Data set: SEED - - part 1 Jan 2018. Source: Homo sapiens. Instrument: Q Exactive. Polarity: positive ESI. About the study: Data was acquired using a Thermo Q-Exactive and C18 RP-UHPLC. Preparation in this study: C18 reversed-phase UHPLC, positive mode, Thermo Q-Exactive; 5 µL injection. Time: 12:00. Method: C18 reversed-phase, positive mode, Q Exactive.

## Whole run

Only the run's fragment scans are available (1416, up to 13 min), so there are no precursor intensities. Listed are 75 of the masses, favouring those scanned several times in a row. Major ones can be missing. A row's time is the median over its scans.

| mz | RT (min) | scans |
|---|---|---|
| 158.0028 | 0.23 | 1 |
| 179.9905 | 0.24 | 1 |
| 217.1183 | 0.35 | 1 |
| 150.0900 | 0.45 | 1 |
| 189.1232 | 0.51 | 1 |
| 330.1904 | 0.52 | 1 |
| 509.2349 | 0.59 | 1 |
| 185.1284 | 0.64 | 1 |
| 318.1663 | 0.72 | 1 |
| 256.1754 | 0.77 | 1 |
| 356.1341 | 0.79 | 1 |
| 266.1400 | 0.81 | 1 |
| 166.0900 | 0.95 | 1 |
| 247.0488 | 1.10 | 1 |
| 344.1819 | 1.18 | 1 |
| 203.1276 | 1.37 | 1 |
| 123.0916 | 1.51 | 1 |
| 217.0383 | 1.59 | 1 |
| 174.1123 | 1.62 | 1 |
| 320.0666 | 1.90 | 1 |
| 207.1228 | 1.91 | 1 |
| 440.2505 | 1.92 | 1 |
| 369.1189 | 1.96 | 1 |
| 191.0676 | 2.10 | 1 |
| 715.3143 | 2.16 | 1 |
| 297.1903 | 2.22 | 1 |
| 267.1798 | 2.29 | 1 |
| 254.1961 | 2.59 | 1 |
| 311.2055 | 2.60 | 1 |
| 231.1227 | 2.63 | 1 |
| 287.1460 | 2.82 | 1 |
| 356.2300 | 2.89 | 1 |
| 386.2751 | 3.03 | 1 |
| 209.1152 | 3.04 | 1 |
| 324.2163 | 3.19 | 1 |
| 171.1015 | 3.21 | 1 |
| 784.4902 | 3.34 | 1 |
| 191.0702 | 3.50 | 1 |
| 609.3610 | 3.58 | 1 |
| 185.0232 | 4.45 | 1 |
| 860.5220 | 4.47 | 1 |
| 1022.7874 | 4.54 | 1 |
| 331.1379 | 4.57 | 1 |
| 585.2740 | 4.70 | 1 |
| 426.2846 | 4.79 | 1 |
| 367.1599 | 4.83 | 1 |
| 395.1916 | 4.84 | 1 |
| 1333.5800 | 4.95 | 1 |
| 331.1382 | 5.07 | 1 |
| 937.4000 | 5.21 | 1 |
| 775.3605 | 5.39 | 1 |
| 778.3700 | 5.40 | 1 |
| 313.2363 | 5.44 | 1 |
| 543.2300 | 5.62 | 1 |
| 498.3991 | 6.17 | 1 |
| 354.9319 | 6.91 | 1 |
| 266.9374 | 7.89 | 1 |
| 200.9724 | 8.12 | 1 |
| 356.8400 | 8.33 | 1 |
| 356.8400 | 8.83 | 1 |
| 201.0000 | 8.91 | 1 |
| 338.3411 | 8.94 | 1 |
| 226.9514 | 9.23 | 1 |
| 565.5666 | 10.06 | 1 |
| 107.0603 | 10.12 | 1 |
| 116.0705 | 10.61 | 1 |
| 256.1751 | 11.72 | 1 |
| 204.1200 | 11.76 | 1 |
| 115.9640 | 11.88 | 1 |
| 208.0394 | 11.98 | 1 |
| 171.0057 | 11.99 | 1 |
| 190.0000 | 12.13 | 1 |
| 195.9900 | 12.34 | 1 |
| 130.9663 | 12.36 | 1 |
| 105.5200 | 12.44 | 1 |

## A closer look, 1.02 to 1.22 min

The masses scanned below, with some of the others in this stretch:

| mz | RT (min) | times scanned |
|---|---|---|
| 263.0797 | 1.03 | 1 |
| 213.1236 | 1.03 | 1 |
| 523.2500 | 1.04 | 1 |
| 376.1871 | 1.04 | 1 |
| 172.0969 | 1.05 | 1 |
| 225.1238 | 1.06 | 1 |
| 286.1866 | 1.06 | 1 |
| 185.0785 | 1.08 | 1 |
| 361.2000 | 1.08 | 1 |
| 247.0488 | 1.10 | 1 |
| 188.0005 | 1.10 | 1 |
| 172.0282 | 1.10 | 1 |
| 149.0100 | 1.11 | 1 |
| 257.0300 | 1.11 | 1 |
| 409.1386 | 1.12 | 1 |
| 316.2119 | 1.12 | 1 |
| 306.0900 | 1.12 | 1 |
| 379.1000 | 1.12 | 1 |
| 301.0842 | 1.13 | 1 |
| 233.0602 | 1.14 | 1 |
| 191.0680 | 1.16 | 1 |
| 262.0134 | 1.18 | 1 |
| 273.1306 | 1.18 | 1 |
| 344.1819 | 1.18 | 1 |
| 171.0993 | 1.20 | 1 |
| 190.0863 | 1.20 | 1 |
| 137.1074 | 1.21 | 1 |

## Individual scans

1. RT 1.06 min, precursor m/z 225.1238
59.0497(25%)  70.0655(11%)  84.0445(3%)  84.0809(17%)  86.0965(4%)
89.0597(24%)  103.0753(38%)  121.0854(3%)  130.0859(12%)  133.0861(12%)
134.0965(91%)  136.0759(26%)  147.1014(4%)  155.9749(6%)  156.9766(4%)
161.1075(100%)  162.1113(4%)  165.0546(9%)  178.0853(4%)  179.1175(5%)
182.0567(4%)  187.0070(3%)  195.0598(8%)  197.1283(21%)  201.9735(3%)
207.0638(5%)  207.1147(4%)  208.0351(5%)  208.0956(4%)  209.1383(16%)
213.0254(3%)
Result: C11H17N2O3+; most likely C11H16N2O3 as [M+H]+. No structure assigned.
Peaks: 197.1283: C10H17N2O2+; 179.1175: C10H15N2O+; 178.0853: C10H12NO2+; 165.0546: C9H9O3+; 161.1075: C10H13N2+; 136.0759: C8H10NO+; 134.0965: C9H12N+; 130.0859: C6H12NO2+; 103.0753: C5H11O2+; 84.0809: C5H10N+; 70.0655: C4H8N+; 59.0497: C3H7O+

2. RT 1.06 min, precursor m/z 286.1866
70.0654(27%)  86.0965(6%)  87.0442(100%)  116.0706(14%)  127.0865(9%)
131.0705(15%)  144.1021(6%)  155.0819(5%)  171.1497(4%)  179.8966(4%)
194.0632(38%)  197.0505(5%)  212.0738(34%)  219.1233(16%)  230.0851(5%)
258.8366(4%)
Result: Best ion formula, uncertain: C11H28NO7+. This scan alone may not settle the call.
Peaks: 219.1233: C10H19O5+; 131.0705: C6H11O3+; 87.0442: C4H7O2+

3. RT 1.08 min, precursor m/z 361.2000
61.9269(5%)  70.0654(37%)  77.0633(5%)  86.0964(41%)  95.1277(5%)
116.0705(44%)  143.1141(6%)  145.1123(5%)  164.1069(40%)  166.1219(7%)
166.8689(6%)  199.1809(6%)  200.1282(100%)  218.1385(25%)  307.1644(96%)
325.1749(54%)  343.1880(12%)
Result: Low-mass fragments fit 164.1069 C10H14NO+, 116.0705 C5H10NO2+, 86.0964 C5H12N+, 70.0654 C4H8N+. Possible markers: 86.0964 (leucine or isoleucine immonium), 70.0654 (proline immonium). No formula scored well. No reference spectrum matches.

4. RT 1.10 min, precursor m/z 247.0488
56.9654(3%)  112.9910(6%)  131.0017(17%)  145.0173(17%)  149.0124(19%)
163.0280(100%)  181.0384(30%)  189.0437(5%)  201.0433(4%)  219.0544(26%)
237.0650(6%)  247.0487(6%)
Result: Reads as metal adduct ion.

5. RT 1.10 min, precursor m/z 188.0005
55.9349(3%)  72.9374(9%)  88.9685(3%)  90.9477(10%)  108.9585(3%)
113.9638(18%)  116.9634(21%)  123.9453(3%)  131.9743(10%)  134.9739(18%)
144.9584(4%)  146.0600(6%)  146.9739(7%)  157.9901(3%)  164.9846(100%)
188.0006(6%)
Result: Reads as inorganic or metal-containing ion.

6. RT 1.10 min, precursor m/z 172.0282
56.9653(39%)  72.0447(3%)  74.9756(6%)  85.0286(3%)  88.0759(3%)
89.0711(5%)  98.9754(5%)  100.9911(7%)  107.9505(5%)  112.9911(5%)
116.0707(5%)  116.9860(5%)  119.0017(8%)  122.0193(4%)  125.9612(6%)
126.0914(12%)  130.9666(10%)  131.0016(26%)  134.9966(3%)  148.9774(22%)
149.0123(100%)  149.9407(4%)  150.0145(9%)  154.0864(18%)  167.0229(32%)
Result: Likely calcium adduct ion: CaC6H9N2Na+.

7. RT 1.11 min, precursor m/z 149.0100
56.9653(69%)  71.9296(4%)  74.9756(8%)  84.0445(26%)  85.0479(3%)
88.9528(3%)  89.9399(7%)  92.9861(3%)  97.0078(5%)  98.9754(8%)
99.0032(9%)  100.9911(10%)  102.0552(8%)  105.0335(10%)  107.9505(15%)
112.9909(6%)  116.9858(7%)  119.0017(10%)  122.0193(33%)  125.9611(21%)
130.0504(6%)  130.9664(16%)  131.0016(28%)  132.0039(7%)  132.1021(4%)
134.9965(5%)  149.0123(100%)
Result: Low-mass fragments fit 84.0445 C4H6NO+. Possible markers: 84.0445 (glutamate or glutamine fragment). No formula scored well. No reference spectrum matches.

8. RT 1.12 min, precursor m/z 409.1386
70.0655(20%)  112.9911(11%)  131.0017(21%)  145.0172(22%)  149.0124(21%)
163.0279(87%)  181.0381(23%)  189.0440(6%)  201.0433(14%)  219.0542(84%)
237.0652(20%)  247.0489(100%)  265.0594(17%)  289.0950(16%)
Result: Low-mass fragments fit 70.0655 C4H8N+. Possible markers: 70.0655 (proline immonium). Ranked ion formulas (unconfirmed): C14H25N4O8S+ 0.24. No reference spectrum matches.

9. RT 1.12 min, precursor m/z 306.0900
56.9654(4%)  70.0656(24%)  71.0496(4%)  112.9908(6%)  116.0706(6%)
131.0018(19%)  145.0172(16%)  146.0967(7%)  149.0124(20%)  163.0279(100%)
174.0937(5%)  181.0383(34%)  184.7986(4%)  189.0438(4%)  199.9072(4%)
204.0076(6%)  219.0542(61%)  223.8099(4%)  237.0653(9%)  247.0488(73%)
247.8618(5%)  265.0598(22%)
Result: Low-mass fragments fit 146.0967 C10H12N+, 116.0706 C5H10NO2+, 70.0656 C4H8N+. Possible markers: 70.0656 (proline immonium). No formula scored well. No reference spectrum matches.

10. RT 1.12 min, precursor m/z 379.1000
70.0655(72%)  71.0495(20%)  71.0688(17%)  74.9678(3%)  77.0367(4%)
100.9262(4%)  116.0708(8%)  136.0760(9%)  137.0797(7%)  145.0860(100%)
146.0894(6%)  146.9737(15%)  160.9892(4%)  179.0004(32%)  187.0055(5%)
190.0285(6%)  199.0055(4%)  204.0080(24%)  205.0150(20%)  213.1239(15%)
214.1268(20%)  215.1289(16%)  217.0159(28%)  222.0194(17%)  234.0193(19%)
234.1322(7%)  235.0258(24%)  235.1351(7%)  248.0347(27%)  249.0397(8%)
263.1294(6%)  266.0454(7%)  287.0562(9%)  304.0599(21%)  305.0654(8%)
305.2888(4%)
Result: Low-mass fragments fit 145.0860 C7H13O3+, 136.0760 C8H10NO+, 116.0708 C5H10NO2+, 71.0495 C4H7O+, 70.0655 C4H8N+. Possible markers: 70.0655 (proline immonium). No formula scored well. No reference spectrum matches.

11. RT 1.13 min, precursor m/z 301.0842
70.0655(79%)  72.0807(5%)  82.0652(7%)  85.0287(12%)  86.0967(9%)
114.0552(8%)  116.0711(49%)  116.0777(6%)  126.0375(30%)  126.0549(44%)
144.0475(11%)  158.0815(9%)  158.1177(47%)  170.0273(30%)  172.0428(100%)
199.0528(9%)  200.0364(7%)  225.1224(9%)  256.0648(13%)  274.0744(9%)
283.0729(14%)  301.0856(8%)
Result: Losses from the precursor: H2O to 283.0729, C5H7NO3 to 172.0428. Low-mass fragments fit 158.1177 C8H16NO2+, 158.0815 C7H12NO3+, 126.0549 C6H8NO2+, 116.0711 C5H10NO2+, 114.0552 C5H8NO2+, 86.0967 C5H12N+, 85.0287 C4H5O2+, 82.0652 C5H8N+, 72.0807 C4H10N+, 70.0655 C4H8N+. Possible markers: 70.0655 (proline immonium). Ranked ion formulas (unconfirmed): C12H17N2O5S+ 0.29. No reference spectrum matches.

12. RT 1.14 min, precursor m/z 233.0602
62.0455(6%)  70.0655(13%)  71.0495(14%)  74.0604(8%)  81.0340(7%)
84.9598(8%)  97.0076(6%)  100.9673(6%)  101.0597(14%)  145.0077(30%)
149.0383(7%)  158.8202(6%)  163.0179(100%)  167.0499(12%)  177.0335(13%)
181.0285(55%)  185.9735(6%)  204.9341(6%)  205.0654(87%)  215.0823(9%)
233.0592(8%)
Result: Losses from the precursor: CO to 205.0654. Low-mass fragments fit 101.0597 C5H9O2+, 81.0340 C5H5O+, 74.0604 C3H8NO+, 71.0495 C4H7O+, 70.0655 C4H8N+. No formula scored well. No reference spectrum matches.

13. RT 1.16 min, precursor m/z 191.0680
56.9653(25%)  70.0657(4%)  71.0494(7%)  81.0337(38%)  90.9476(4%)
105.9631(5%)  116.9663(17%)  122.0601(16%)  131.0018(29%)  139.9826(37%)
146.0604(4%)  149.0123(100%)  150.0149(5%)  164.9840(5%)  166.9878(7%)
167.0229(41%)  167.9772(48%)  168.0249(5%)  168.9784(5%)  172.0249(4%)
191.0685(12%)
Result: Low-mass fragments fit 122.0601 C7H8NO+, 81.0337 C5H5O+, 71.0494 C4H7O+. No formula scored well. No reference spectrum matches.

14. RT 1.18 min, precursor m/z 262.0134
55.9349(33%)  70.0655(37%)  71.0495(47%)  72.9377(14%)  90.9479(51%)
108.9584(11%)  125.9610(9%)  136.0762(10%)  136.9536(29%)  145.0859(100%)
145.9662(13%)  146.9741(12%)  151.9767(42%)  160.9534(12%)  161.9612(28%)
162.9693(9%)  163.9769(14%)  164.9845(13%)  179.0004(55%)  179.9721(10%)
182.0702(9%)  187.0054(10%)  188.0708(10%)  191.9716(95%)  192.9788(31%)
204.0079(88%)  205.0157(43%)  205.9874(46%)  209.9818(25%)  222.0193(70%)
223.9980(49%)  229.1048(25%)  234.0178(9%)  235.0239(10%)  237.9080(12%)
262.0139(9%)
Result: Reads as inorganic or metal-containing ion.

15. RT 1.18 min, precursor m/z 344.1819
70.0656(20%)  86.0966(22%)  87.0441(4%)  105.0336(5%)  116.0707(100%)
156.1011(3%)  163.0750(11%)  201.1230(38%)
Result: [M+H]+ of C15H25N3O6; a weak lead is Asp-Ile-Pro, CCC(C)C(NC(=O)C(N)CC(=O)O)C(=O)N1CCCC1C(=O)O or something close to it.
Ranked candidates for C15H25N3O6 [M+H]+: Asp-Ile-Pro, CCC(C)C(NC(=O)C(N)CC(=O)O)C(=O)N1CCCC1C(=O)O 0.46; Asp-Leu-Pro, CC(C)CC(NC(=O)C(N)CC(=O)O)C(=O)N1CCCC1C(=O)O 0.05; other 0.49
Peaks: 201.1230: C9H17N2O3+; 163.0750: C10H11O2+; 116.0707: C5H10NO2+; 105.0336: C7H5O+; 86.0966: C5H12N+; 70.0656: C4H8N+

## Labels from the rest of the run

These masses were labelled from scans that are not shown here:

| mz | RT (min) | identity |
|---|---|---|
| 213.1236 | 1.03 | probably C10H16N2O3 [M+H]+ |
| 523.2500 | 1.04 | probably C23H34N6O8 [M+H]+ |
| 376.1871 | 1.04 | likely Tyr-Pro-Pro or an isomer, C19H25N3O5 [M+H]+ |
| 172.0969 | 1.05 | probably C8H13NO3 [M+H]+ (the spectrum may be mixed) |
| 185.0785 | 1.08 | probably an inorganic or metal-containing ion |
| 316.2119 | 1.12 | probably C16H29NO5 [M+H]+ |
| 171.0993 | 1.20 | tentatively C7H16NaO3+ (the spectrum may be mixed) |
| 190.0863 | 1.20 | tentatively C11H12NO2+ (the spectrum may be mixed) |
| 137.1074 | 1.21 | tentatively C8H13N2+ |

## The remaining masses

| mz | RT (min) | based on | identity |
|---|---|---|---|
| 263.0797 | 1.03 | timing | probably [M+K]+ of the molecule that gives 225.1238 (C11H16N2O3) |
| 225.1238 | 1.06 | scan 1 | probably C11H16N2O3 [M+H]+ |
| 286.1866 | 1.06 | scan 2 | tentatively C11H28NO7+ |
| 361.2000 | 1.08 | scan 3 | no label |
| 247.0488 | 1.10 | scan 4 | probably a metal adduct ion |
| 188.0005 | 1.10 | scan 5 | probably an inorganic or metal-containing ion |
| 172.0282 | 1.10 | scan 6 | probably a calcium adduct ion |
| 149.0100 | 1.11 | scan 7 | no label |
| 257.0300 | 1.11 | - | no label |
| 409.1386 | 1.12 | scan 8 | no label |
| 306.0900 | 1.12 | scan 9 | no label |
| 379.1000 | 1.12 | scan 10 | no label |
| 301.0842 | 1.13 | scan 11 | no label |
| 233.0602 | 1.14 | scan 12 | no label |
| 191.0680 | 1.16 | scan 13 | no label |
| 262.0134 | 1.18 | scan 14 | probably an inorganic or metal-containing ion |
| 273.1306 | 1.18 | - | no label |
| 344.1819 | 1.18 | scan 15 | tentatively Asp-Ile-Pro or an isomer, C15H25N3O6 [M+H]+ |

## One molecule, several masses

- At 1.06 min, 2 masses probably come from one molecule, C11H16N2O3: 225.1238 [M+H]+ and 263.0797 [M+K]+.